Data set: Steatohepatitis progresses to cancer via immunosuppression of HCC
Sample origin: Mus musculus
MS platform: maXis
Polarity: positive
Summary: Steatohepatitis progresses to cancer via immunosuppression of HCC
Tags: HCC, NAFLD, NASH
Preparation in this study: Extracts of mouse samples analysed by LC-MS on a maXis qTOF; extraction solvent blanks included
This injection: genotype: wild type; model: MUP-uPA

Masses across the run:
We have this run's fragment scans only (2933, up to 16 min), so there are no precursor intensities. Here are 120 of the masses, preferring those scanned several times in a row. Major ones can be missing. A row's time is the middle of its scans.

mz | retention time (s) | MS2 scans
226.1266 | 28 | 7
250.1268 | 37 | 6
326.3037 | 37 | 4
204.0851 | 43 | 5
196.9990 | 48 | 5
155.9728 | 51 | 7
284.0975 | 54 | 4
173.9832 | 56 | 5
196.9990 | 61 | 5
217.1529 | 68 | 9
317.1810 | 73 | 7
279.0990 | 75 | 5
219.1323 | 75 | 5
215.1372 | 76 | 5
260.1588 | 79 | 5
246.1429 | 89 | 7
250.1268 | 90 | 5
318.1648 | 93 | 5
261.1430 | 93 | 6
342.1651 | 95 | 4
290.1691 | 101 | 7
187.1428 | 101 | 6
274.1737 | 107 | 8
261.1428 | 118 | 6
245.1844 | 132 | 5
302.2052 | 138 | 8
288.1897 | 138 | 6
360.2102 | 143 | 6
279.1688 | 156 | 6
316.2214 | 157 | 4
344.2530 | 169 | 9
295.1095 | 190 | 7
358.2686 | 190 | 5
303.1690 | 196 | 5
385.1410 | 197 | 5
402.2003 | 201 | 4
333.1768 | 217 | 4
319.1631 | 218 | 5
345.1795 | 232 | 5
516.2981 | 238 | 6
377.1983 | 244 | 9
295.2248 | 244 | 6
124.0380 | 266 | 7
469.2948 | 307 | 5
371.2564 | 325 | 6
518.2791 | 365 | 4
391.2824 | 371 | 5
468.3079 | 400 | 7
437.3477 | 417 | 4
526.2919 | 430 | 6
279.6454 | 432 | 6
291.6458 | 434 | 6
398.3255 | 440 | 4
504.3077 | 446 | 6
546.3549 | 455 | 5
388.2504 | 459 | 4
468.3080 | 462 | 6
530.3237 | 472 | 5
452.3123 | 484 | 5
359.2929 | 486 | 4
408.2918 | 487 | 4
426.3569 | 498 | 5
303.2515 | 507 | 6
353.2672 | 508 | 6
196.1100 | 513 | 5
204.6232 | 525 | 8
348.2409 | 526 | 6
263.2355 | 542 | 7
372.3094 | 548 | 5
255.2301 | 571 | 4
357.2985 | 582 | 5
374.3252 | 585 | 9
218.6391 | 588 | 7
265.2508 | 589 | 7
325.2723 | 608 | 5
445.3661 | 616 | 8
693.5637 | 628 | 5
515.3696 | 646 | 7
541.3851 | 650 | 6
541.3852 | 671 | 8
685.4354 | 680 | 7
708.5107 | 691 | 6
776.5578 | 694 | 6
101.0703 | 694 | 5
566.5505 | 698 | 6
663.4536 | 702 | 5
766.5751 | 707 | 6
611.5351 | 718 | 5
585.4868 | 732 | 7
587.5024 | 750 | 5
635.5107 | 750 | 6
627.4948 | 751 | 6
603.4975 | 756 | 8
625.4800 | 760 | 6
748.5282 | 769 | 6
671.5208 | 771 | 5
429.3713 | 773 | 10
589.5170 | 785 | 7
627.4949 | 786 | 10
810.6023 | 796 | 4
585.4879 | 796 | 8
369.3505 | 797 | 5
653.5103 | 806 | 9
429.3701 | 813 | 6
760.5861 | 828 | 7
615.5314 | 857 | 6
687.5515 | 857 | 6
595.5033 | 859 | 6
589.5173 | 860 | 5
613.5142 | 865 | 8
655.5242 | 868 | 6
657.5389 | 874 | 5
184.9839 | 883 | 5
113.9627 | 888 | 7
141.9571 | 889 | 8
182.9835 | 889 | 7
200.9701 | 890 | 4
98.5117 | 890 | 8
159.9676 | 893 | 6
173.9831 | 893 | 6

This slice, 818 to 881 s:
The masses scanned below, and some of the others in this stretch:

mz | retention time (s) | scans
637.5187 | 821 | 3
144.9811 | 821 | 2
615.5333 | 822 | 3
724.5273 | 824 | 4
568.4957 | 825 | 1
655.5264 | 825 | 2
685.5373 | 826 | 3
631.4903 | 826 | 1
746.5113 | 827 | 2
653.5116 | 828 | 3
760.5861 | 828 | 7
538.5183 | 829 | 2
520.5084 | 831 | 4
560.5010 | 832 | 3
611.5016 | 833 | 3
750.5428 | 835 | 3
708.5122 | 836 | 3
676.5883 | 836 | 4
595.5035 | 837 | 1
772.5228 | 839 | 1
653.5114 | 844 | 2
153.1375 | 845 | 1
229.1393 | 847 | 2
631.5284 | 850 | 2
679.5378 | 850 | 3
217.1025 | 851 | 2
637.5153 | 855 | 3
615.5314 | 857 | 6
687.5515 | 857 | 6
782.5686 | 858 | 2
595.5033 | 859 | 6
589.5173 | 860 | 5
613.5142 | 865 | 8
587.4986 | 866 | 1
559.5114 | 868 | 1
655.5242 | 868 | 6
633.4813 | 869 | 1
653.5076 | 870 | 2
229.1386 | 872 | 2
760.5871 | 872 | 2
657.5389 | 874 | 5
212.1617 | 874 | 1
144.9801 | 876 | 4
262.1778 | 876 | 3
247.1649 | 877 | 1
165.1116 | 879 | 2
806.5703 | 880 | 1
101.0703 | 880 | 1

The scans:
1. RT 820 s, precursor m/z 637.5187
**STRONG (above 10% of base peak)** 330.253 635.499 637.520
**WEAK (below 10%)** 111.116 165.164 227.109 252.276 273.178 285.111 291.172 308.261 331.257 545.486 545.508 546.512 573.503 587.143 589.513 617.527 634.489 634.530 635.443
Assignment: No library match. Formula: undetermined. Mass differences fit CH4S to 589.513. Fragments with one fitting formula: 165.164 C12H21+, 111.116 C8H15+.

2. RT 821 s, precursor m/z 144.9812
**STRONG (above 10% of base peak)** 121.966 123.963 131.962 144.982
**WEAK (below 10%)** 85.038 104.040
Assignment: Likely inorganic or metal-containing ion. Confidence 0.80.

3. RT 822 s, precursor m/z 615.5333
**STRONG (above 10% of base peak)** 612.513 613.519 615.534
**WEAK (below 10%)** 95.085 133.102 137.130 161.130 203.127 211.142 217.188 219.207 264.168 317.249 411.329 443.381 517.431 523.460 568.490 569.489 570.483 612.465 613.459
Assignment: Ion formula probably C40H71O4+. This scan alone may not settle the call.

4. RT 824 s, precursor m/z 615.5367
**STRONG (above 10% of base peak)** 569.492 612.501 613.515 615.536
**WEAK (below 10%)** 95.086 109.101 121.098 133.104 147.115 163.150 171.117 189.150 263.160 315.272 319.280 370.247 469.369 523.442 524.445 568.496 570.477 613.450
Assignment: Ion formula probably C40H71O4+. This scan alone may not settle the call.

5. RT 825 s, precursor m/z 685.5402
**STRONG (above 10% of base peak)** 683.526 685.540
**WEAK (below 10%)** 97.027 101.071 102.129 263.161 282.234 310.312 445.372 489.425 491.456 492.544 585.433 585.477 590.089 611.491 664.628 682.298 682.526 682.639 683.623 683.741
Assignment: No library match. Formula: undetermined. Fragments with one fitting formula: 101.071 C4H9N2O+.

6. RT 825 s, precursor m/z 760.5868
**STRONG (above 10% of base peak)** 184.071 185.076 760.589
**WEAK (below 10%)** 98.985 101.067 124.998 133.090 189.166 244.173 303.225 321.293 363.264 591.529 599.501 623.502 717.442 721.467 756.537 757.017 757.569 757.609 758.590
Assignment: Likely the lipid PC 34:1 (C42H82NO8P, [M+H]+). Confidence 0.74.
Fragment ions: 124.998: C2H6O4P+ | 184.071: C5H15NO4P+ | 591.529: C38H71O4+

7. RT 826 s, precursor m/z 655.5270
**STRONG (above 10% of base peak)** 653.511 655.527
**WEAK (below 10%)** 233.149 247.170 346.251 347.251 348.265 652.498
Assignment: Ion formula probably C42H71O5+. This scan alone may not settle the call.

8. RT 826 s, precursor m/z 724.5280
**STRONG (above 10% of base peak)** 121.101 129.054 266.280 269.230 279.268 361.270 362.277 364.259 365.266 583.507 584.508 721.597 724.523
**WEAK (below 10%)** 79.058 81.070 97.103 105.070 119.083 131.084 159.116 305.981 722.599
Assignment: Ion C41H75NO7P+, likely [M+H]+ of C41H74NO7P; structure open. Confidence 0.90. Likely class: Glycerophospholipids.
Fragment ions: 81.070: C6H9+ | 105.070: C8H9+ | 121.101: C9H13+ | 129.054: C6H9O3+ | 131.084: C10H11+ | 159.116: C12H15+ | 266.280: C18H36N+ | 279.268: C19H35O+ | 361.270: C23H37O3+ | 362.277: C19H41NO3P+ | 365.266: C22H37O4+ | 583.507: C39H67O3+ | 584.508: C35H71NO3P+ | 724.523: C41H75NO7P+ precursor

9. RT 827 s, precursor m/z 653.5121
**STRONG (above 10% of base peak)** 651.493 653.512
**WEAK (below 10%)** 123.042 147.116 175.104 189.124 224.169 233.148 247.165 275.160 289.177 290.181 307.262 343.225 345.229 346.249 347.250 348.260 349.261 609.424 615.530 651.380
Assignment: Ion formula probably C40H70NaO5+. Another ion of the same compound would help confirm this. Confidence 0.56.
Fragment ions: 147.116: C11H15+ | 189.124: C11H18NaO+ | 233.148: C13H22NaO2+ | 247.165: C14H24NaO2+ | 307.262: C20H35O2+ | 653.512: C40H70NaO5+ precursor

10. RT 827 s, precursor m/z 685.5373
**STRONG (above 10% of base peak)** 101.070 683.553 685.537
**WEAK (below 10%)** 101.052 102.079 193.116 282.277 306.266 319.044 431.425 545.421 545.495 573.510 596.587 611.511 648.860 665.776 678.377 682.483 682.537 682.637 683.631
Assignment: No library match. Formula: undetermined. Fragments with one fitting formula: 101.070 C4H9N2O+.

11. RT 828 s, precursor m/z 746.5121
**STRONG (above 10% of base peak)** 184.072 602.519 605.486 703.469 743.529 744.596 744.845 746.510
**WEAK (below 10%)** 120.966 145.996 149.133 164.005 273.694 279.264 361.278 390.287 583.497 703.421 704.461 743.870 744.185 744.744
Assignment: Comes out with scan 8, and the two masses fit one molecule, C41H74NO7P, as [M+H]+ there and [M+Na]+ here. That would make the ion C41H74NNaO7P+.
Fragment ions: 120.966: C2H2O4P+ | 145.996: C2H6NNaO3P+ | 605.486: C39H66NaO3+ | 703.469: C39H69NaO7P+ (loss of C2H5N) | 704.461: C38H68NNaO7P+ (loss of C3H6) | 746.510: C41H74NNaO7P+ precursor

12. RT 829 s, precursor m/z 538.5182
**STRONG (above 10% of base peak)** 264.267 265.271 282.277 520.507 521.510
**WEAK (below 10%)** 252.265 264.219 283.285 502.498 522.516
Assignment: Cer 18:1;O2/16:0, C34H67NO3, [M+H]+; ceramide by its class-specific fragments.
Fragment ions: 252.265: C17H34N+ | 264.267: C18H34N+ | 282.277: C18H36NO+ | 502.498: C34H64NO+ (loss of 2 H2O) | 520.507: C34H66NO2+ (loss of H2O)

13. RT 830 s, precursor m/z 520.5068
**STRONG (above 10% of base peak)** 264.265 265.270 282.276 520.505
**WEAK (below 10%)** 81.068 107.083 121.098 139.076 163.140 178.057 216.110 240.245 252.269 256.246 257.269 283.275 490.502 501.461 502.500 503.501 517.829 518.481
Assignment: Comes out with scan 12, and the two masses fit one molecule, C34H67NO3, as [M+H]+ there and [M+H-H2O]+ here. The ion is then C34H66NO2+.
Fragment ions: 252.269: C17H34N+ | 264.265: C18H34N+ | 282.276: C18H36NO+ | 520.505: C34H66NO2+ precursor

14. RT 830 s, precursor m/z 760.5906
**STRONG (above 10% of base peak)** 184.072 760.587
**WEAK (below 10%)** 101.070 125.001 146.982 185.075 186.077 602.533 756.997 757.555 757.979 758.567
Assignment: Likely the lipid PC 34:1 (C42H82NO8P, [M+H]+). This scan alone may not settle the call. Confidence 0.87.
Fragment ions: 184.072: C5H15NO4P+ | 760.587: C42H83NO8P+ precursor

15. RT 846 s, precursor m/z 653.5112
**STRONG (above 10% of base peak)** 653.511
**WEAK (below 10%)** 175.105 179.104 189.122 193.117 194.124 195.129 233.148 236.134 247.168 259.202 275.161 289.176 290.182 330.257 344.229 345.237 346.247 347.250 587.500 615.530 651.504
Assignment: Ion formula probably C40H70NaO5+. Another ion of the same compound would help confirm this. Confidence 0.59.
Fragment ions: 189.122: C11H18NaO+ | 193.117: C10H18NaO2+ | 233.148: C13H22NaO2+ | 247.168: C16H23O2+

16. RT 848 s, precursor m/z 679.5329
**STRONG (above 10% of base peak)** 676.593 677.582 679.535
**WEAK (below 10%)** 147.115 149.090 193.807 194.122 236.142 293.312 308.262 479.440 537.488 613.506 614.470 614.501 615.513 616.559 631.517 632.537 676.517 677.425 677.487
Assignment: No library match. Formula: undetermined. Mass differences fit CH2O2 + H2O to 615.513. Fragments with one fitting formula: 149.090 C5H13N2O3+.

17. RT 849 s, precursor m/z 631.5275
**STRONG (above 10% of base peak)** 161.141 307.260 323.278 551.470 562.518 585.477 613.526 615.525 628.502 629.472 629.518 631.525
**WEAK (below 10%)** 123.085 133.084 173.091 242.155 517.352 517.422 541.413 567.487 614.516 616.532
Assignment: Ion formula probably C40H71O5+. This scan alone may not settle the call.

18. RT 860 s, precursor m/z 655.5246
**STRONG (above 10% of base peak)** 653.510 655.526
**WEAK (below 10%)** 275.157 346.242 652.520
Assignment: Ion formula probably C40H72NaO5+. This scan alone may not settle the call.

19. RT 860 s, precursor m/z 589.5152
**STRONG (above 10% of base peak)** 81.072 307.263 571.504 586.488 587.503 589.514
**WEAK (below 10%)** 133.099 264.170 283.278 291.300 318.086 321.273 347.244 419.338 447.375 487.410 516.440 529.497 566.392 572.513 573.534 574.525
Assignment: Ion formula probably C38H69O4+. This scan alone may not settle the call.

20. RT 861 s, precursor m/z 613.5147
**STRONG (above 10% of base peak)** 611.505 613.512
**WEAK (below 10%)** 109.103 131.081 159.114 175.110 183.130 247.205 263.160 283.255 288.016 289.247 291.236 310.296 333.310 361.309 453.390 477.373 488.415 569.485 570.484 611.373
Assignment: Ion formula probably C40H69O4+. This scan alone may not settle the call.

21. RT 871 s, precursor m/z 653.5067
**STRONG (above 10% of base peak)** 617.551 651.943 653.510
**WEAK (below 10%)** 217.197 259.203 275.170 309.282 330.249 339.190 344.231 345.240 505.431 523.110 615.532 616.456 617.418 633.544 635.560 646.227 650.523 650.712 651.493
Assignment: Ion formula probably C40H70NaO5+. Another ion of the same compound would help confirm this.

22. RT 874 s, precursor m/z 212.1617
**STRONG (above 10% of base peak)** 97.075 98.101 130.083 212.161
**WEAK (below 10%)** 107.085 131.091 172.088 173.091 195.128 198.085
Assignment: Ion formula C12H22NO2+; adduct and structure open. This scan alone may not settle the call.

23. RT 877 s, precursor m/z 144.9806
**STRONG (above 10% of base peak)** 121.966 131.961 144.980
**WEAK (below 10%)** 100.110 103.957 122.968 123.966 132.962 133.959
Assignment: Likely inorganic or metal-containing ion. Confidence 0.80.

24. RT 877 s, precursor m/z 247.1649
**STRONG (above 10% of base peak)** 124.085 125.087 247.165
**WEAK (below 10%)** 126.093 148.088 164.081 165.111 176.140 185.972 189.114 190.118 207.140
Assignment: Ion formula probably C12H19N6+. This scan alone may not settle the call. Confidence 0.65.
Fragment ions: 124.085: C6H10N3+ | 247.165: C12H19N6+ precursor

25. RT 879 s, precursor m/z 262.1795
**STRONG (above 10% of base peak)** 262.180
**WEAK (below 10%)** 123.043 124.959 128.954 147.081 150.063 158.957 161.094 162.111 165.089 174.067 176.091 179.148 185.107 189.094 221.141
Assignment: Ion formula probably C16H24NO2+. This scan alone may not settle the call.

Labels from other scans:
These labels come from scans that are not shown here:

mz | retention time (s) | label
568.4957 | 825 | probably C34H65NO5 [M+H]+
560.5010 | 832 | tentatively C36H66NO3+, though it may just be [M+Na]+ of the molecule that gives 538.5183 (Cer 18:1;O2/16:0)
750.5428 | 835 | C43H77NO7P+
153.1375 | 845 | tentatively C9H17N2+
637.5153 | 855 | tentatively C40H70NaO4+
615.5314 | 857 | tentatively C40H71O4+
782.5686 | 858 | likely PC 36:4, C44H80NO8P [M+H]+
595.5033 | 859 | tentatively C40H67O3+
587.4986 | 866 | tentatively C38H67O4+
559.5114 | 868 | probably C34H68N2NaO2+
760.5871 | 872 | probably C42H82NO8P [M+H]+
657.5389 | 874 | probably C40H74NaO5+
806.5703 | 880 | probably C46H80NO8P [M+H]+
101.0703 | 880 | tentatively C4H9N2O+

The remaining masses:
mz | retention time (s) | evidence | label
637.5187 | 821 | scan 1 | no label
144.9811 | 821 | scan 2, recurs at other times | probably an inorganic or metal-containing ion (perhaps background, or a peak's tail)
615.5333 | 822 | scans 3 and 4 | tentatively C40H71O4+
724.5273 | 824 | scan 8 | probably C41H74NO7P [M+H]+
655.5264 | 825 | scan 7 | tentatively C42H71O5+
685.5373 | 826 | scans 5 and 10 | no label
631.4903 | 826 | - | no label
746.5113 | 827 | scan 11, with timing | probably [M+Na]+ of the molecule that gives 724.5273 (C41H74NO7P)
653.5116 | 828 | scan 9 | tentatively C40H70NaO5+
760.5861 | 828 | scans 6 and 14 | likely PC 34:1, C42H82NO8P [M+H]+
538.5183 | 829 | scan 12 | Cer 18:1;O2/16:0, C34H67NO3 [M+H]+
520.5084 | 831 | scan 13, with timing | probably [M+H-H2O]+ of the molecule that gives 538.5183 (Cer 18:1;O2/16:0)
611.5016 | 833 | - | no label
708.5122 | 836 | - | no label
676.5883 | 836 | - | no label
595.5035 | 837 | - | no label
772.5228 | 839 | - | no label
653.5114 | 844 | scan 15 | tentatively C40H70NaO5+
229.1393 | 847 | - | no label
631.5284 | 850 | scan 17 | tentatively C40H71O5+
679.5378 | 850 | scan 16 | no label
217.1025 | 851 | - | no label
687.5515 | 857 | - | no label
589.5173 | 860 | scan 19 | tentatively C38H69O4+
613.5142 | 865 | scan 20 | tentatively C40H69O4+
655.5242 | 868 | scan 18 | tentatively C40H72NaO5+
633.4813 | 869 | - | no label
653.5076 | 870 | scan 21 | tentatively C40H70NaO5+
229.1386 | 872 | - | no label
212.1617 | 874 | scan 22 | probably C12H22NO2+
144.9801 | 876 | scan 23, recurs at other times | probably an inorganic or metal-containing ion (perhaps background, or a peak's tail)
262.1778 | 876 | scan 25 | tentatively C16H24NO2+
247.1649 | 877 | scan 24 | tentatively C12H19N6+
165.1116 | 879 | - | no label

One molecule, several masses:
- At 824 s, 2 masses probably come from one molecule, C41H74NO7P: 724.5273 [M+H]+ and 746.5113 [M+Na]+.
- At 829 s, 2 masses probably come from one molecule, Cer 18:1;O2/16:0 (C34H67NO3): 538.5183 [M+H]+ and 520.5084 [M+H-H2O]+.